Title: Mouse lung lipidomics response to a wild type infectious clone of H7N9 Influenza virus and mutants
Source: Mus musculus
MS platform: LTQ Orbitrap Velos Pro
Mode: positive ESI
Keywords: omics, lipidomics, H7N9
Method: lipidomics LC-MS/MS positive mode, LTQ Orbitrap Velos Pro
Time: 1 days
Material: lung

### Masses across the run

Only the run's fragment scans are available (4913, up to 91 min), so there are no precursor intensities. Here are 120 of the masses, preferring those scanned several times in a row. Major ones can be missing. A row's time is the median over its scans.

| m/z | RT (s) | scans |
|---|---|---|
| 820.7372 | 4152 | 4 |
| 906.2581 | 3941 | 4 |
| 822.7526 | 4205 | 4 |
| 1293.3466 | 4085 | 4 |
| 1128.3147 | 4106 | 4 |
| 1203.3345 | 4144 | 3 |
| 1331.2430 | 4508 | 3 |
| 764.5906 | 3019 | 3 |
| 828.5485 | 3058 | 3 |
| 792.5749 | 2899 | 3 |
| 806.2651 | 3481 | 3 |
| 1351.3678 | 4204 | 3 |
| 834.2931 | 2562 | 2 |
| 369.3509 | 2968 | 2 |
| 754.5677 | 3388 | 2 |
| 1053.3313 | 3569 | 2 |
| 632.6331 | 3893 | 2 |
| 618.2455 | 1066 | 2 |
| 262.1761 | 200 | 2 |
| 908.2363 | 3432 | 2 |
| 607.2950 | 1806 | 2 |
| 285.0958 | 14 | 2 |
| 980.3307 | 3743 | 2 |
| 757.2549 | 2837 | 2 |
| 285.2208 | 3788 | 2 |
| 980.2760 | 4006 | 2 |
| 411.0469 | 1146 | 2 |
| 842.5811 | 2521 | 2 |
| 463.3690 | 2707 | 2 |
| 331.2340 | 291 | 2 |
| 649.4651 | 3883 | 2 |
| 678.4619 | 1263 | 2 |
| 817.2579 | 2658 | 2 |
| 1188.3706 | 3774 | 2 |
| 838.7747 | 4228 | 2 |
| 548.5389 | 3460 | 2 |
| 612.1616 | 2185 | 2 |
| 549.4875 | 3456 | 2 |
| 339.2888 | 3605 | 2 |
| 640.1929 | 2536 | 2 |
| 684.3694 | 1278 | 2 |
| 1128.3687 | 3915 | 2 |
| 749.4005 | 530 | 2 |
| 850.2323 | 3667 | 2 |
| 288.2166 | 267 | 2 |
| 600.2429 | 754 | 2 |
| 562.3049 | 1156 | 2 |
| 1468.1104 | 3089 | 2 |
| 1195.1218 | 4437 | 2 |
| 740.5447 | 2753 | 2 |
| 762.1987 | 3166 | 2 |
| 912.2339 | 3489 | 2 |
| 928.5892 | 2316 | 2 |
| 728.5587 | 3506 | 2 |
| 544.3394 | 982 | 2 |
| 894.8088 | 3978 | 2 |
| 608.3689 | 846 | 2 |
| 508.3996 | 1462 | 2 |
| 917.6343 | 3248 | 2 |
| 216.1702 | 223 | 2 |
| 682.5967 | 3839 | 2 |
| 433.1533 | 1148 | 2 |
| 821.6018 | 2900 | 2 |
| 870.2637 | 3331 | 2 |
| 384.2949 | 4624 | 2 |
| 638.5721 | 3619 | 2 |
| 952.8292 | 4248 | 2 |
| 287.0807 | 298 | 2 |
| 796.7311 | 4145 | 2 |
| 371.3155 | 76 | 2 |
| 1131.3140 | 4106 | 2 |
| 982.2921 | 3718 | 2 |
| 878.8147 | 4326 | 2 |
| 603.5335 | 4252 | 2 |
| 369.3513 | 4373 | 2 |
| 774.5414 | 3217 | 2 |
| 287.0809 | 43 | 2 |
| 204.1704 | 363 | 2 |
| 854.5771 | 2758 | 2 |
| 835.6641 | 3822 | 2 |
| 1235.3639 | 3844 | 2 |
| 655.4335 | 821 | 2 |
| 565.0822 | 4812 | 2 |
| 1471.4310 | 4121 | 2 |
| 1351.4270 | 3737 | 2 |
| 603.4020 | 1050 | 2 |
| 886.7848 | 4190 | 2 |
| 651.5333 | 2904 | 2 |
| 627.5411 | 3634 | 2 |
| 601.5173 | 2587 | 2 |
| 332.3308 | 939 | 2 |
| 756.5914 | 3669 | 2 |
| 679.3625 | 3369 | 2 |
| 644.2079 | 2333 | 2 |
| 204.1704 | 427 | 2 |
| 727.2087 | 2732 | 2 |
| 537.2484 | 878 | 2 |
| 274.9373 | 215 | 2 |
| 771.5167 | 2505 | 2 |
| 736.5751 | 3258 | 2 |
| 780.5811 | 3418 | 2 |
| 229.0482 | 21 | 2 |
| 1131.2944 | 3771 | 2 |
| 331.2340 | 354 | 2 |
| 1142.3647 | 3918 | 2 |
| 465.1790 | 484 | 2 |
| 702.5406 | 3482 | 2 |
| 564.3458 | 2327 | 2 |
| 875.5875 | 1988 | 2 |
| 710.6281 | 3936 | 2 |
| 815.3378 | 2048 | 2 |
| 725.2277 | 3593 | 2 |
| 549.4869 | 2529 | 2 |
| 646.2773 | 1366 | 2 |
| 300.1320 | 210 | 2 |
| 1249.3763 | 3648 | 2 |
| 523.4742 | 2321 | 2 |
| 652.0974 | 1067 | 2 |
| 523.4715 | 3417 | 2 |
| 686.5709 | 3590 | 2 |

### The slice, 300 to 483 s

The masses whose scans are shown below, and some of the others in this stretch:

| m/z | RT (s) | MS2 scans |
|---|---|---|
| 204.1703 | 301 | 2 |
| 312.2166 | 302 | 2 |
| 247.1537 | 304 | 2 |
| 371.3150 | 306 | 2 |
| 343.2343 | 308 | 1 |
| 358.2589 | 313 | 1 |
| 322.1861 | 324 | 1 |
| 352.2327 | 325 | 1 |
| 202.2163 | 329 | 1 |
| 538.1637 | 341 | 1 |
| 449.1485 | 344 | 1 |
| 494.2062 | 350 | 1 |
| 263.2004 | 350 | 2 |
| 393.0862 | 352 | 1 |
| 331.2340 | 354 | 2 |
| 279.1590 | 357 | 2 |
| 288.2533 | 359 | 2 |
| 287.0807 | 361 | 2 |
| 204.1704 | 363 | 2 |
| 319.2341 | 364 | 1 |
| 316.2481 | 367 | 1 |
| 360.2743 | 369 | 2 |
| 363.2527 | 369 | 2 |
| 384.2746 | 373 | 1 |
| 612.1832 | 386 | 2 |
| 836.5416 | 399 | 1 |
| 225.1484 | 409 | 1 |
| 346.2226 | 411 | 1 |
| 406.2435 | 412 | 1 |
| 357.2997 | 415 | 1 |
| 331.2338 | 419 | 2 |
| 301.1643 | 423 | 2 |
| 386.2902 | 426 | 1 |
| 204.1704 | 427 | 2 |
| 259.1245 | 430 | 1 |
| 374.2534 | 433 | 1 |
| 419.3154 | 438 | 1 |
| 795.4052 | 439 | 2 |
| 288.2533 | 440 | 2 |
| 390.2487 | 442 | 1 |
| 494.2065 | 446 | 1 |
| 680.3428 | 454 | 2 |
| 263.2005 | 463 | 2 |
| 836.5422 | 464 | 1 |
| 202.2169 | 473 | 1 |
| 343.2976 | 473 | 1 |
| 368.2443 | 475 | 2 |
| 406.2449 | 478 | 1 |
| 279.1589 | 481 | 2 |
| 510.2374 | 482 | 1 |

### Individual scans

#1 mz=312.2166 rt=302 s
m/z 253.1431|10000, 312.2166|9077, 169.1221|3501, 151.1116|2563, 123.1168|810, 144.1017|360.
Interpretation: Ion formula C17H30NO4+; adduct and structure open. Confidence 0.98. Likely class: Fatty Acyls.
Annotated peaks: 312.2166 = C17H30NO4+ (precursor); 253.1431 = C14H21O4+; 169.1221 = C10H17O2+; 151.1116 = C10H15O+; 123.1168 = C9H15+

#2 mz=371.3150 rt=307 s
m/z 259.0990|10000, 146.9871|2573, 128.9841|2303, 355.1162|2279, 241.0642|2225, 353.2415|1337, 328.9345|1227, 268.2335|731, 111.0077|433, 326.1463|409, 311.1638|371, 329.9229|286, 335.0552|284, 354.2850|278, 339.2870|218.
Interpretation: Ion formula C22H43O4+; adduct and structure open. This scan alone may not settle the call. Much of the strong signal is not assigned to this ion.

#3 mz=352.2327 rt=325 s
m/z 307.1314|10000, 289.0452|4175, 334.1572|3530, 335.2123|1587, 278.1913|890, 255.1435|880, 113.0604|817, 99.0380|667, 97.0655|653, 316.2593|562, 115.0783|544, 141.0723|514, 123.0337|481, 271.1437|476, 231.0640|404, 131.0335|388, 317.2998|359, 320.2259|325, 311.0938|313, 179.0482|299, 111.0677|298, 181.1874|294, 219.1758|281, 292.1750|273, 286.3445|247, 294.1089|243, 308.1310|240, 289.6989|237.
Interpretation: Best ion formula, uncertain: C16H34NO7+. The call may need more than this one scan. Much of the strong signal is not assigned to this ion.

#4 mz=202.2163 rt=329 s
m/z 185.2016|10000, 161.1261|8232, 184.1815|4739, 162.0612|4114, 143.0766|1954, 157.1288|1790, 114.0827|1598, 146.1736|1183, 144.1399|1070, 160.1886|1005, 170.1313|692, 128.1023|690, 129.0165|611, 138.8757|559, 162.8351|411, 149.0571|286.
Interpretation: Best ion formula, uncertain: C12H28NO+. Much of the strong signal is not assigned to this ion.

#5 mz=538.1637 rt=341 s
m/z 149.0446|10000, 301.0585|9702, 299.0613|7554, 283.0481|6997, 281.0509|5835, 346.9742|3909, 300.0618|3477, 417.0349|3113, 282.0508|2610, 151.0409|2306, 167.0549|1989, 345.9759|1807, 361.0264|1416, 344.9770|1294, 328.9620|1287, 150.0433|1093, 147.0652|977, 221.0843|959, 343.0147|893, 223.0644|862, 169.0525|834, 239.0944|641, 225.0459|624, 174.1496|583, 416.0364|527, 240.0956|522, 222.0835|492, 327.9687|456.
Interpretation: Low-mass fragments fit 174.1496 C9H20NO2+, 149.0446 C5H9O5+. No confident formula. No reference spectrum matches.

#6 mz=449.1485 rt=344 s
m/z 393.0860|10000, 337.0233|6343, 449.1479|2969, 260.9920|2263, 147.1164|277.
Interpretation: Losses from the precursor: C4H8 to 393.0860. Formula candidates: C20H25N4O6S+ 0.33. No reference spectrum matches.

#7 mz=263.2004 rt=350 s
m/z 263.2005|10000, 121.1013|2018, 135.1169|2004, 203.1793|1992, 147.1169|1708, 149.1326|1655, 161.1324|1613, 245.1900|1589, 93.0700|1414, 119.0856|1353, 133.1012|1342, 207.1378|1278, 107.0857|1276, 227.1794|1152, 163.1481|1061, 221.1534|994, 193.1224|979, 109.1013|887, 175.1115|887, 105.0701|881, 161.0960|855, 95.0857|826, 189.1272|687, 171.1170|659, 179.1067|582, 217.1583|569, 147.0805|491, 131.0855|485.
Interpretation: Ion formula C17H27O2+; adduct and structure open. Confidence 1.00.
Annotated peaks: 263.2005 = C17H27O2+ (precursor); 245.1900 = C17H25O+; 227.1794 = C17H23+; 221.1534 = C14H21O2+; 217.1583 = C15H21O+; 207.1378 = C13H19O2+; 203.1793 = C15H23+; 193.1224 = C12H17O2+; 189.1272 = C13H17O+; 179.1067 = C11H15O2+; 175.1115 = C12H15O+; 163.1481 = C12H19+; 161.1324 = C12H17+; 161.0960 = C11H13O+; 149.1326 = C11H17+; 147.1169 = C11H15+; 147.0805 = C10H11O+; 135.1169 = C10H15+; 133.1012 = C10H13+; 131.0855 = C10H11+; 121.1013 = C9H13+; 119.0856 = C9H11+; 109.1013 = C8H13+; 107.0857 = C8H11+; 105.0701 = C8H9+; 95.0857 = C7H11+; 93.0700 = C7H9+

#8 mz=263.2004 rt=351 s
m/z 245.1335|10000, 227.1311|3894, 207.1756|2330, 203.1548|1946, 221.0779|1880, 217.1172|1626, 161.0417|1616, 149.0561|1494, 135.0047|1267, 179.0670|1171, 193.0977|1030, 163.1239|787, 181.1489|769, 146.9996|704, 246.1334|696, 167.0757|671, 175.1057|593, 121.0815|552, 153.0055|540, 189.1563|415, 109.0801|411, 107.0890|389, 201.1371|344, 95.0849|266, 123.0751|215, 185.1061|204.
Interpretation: Ion formula C17H27O2+; adduct and structure open. This scan alone may not settle the call. Much of the strong signal is not assigned to this ion.

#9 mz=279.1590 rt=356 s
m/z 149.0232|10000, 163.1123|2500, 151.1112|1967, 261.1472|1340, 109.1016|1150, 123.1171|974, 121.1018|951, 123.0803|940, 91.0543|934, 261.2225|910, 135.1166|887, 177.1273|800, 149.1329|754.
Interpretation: Ion C16H23O4+, likely [M+H]+ of C16H22O4; structure open. Confidence 0.98. Likely class: Benzene and substituted derivatives.
Annotated peaks: 177.1273 = C12H17O+; 163.1123 = C11H15O+; 151.1112 = C10H15O+; 149.1329 = C11H17+; 149.0232 = C8H5O3+; 135.1166 = C10H15+; 123.1171 = C9H15+; 123.0803 = C8H11O+; 121.1018 = C9H13+; 109.1016 = C8H13+; 91.0543 = C7H7+
Possible structures for C16H22O4 [M+H]+ (probability): Dibutyl phthalate, CCCCOC(=O)c1ccccc1C(=O)OCCCC (0.24); Diisobutyl phthalate, CC(C)COC(=O)c1ccccc1C(=O)OCC(C)C (0.03); other (0.73)

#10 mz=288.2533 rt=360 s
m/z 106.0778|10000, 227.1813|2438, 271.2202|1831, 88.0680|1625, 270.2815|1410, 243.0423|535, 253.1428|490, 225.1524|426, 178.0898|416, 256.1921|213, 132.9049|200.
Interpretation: Ion formula C16H34NO3+; adduct and structure open. Confidence 0.98. Likely class: Fatty Acyls. This scan alone may not settle the call.
Annotated peaks: 106.0778 = C8H10+•

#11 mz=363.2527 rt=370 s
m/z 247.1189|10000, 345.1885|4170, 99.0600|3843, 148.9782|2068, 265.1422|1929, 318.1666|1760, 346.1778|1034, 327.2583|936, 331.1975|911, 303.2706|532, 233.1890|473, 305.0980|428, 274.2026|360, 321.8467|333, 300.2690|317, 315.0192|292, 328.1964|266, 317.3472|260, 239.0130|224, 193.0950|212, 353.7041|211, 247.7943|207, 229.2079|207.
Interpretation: Best ion formula, uncertain: C22H35O4+. Much of the strong signal is not assigned to this ion.

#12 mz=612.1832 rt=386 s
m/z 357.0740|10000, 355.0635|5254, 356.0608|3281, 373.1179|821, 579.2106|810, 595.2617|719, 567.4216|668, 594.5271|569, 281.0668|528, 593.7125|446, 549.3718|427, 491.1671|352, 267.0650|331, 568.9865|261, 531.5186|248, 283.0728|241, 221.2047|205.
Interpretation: Likely siloxane background ion. This scan alone may not settle the call. Confidence 0.93.

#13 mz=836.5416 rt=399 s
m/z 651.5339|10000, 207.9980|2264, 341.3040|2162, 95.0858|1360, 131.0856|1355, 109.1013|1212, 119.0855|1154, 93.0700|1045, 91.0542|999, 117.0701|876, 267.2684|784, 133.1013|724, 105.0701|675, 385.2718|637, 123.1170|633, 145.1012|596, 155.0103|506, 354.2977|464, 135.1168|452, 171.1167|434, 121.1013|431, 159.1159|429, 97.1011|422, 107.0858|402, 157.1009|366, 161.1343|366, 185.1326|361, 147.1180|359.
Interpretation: Fragments are those of a phosphatidylserine. Mass fits PS 40:6, C46H78NO10P, as [M+H]+.
Annotated peaks: 385.2718 = C18H42O6P+; 341.3040 = C21H41O3+; 267.2684 = C18H35O+; 171.1167 = C13H15+; 159.1159 = C12H15+; 155.0103 = C3H8O5P+; 145.1012 = C11H13+; 135.1168 = C10H15+; 133.1013 = C10H13+; 131.0856 = C10H11+; 123.1170 = C9H15+; 121.1013 = C9H13+; 119.0855 = C9H11+; 117.0701 = C9H9+; 109.1013 = C8H13+; 107.0858 = C8H11+; 105.0701 = C8H9+; 97.1011 = C7H13+; 95.0858 = C7H11+; 93.0700 = C7H9+; 91.0542 = C7H7+

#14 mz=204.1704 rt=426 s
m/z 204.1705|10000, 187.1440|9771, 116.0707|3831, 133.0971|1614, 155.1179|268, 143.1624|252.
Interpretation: Ion formula C9H22N3O2+; adduct and structure open. Confidence 0.99.
Annotated peaks: 204.1705 = C9H22N3O2+ (precursor); 187.1440 = C9H19N2O2+; 133.0971 = C5H13N2O2+; 116.0707 = C5H10NO2+
Possible structures for C9H21N3O2 [M+H]+ (probability): methyl N-[3-(4-aminobutylamino)propyl]carbamate, COC(=O)NCCCNCCCCN (0.10); NCCCNCCCCNC(=O)CO (in silico) (0.03); methyl N-[4-(3-aminopropylamino)butyl]carbamate, COC(=O)NCCCCNCCCN (in silico) (0.03); other (0.84)

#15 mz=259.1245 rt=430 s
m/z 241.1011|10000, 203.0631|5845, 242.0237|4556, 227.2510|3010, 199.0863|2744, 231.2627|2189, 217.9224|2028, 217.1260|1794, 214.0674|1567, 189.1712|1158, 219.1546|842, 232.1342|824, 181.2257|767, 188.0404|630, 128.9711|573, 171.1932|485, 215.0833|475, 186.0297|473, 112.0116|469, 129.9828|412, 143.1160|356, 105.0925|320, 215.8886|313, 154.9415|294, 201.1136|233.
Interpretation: Losses from the precursor: C2H7N to 214.0674, C4H8 to 203.0631. No confident formula. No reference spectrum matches.

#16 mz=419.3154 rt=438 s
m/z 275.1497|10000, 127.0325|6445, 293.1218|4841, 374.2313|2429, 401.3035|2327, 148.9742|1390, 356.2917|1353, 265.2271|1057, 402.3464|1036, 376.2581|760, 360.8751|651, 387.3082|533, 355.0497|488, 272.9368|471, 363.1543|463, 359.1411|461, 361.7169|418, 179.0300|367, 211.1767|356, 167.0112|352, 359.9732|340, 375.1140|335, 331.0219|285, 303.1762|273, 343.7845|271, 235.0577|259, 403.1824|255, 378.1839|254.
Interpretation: Best ion formula, uncertain: C26H43O4+. Much of the strong signal is not assigned to this ion.

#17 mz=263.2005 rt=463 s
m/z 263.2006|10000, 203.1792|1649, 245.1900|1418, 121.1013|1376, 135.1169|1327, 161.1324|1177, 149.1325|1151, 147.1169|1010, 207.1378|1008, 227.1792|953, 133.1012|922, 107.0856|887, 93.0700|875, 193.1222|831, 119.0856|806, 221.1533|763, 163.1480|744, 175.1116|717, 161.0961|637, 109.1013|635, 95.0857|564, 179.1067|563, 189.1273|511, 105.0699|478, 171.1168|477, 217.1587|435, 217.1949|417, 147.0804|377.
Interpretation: Ion formula C17H27O2+; adduct and structure open. Confidence 1.00.
Annotated peaks: 263.2006 = C17H27O2+ (precursor); 245.1900 = C17H25O+; 227.1792 = C17H23+; 221.1533 = C14H21O2+; 217.1949 = C16H25+; 217.1587 = C15H21O+; 207.1378 = C13H19O2+; 203.1792 = C15H23+; 193.1222 = C12H17O2+; 189.1273 = C13H17O+; 179.1067 = C11H15O2+; 175.1116 = C12H15O+; 163.1480 = C12H19+; 161.1324 = C12H17+; 161.0961 = C11H13O+; 149.1325 = C11H17+; 147.1169 = C11H15+; 147.0804 = C10H11O+; 135.1169 = C10H15+; 133.1012 = C10H13+; 121.1013 = C9H13+; 119.0856 = C9H11+; 109.1013 = C8H13+; 107.0856 = C8H11+; 105.0699 = C8H9+; 95.0857 = C7H11+; 93.0700 = C7H9+

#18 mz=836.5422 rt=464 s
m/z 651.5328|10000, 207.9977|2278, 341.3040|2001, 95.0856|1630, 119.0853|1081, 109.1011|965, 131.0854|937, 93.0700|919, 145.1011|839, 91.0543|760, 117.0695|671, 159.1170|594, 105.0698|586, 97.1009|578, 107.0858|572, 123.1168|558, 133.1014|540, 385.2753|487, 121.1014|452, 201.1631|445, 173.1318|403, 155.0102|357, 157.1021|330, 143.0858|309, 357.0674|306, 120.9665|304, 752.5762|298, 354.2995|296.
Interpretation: Level 3: PS 40:6 | C46H78NO10P | [M+H]+.
Annotated peaks: 385.2753 = C25H37O3+; 341.3040 = C21H41O3+; 201.1631 = C15H21+; 173.1318 = C13H17+; 159.1170 = C12H15+; 145.1011 = C11H13+; 133.1014 = C10H13+; 131.0854 = C10H11+; 123.1168 = C9H15+; 121.1014 = C9H13+; 119.0853 = C9H11+; 117.0695 = C9H9+; 109.1011 = C8H13+; 107.0858 = C8H11+; 105.0698 = C8H9+; 97.1009 = C7H13+; 95.0856 = C7H11+; 93.0700 = C7H9+; 91.0543 = C7H7+

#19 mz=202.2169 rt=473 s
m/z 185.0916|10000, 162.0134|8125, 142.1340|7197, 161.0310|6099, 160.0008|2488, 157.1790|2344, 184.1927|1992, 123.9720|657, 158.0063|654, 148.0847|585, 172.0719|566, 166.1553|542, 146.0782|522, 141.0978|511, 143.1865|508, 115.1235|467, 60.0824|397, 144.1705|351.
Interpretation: Best ion formula, uncertain: C12H28NO+. This scan alone may not settle the call. Much of the strong signal is not assigned to this ion.

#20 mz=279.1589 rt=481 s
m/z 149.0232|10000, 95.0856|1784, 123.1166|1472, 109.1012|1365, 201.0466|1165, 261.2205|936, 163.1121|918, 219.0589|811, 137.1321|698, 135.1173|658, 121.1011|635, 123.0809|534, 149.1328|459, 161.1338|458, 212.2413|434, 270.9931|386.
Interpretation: Ion C16H23O4+, likely [M+H]+ of C16H22O4; structure open. Confidence 0.98. Likely class: Benzene and substituted derivatives.
Annotated peaks: 163.1121 = C11H15O+; 149.1328 = C11H17+; 149.0232 = C8H5O3+; 137.1321 = C10H17+; 135.1173 = C10H15+; 123.1166 = C9H15+; 123.0809 = C8H11O+; 121.1011 = C9H13+; 109.1012 = C8H13+; 95.0856 = C7H11+

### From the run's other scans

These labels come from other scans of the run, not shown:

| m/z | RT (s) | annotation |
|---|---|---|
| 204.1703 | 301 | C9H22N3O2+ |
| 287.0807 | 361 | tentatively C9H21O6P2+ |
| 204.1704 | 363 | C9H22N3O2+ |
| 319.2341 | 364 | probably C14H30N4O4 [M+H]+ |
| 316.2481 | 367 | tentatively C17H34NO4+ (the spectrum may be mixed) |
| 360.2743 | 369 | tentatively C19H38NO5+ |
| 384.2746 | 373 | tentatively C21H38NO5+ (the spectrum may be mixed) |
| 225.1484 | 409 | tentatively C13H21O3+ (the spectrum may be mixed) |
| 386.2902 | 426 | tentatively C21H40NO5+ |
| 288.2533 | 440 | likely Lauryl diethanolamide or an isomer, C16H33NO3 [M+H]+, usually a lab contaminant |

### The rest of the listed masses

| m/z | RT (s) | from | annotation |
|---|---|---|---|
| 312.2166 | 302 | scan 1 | C17H30NO4+ |
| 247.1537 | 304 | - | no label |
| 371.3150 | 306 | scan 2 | probably C22H43O4+ (the spectrum may be mixed) |
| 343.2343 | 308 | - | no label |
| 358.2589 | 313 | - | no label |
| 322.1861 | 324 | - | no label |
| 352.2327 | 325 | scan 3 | tentatively C16H34NO7+ (the spectrum may be mixed) |
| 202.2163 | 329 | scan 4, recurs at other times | tentatively C12H28NO+ (the spectrum may be mixed) (perhaps background, or a peak's tail) |
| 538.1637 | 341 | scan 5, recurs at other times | no label (perhaps background, or a peak's tail) |
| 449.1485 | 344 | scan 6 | no label |
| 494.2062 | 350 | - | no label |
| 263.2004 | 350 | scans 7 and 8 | C17H27O2+ |
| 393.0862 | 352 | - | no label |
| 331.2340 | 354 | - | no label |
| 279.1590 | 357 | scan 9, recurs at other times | probably C16H22O4 [M+H]+ (perhaps background, or a peak's tail) |
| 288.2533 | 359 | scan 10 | probably C16H34NO3+ |
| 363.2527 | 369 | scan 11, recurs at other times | tentatively C22H35O4+ (the spectrum may be mixed) (perhaps background, or a peak's tail) |
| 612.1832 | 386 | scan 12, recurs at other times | probably a siloxane background ion (perhaps background, or a peak's tail) |
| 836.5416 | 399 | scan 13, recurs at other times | PS 40:6, C46H78NO10P [M+H]+ (perhaps background, or a peak's tail) |
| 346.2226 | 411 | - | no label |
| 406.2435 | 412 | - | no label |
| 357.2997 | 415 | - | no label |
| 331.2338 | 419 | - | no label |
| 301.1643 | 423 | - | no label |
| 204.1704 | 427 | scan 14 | C9H22N3O2+ |
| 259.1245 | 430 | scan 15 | no label |
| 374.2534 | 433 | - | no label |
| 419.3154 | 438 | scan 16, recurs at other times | tentatively C26H43O4+ (the spectrum may be mixed) (perhaps background, or a peak's tail) |
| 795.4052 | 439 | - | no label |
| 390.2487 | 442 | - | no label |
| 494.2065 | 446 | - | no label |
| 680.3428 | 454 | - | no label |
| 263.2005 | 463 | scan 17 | C17H27O2+ |
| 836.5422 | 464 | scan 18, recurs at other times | PS 40:6, C46H78NO10P [M+H]+ (perhaps background, or a peak's tail) |
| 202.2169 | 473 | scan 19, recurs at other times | tentatively C12H28NO+ (the spectrum may be mixed) (perhaps background, or a peak's tail) |
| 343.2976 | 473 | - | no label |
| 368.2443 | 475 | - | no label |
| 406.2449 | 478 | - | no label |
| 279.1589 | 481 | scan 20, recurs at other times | probably C16H22O4 [M+H]+ (perhaps background, or a peak's tail) |
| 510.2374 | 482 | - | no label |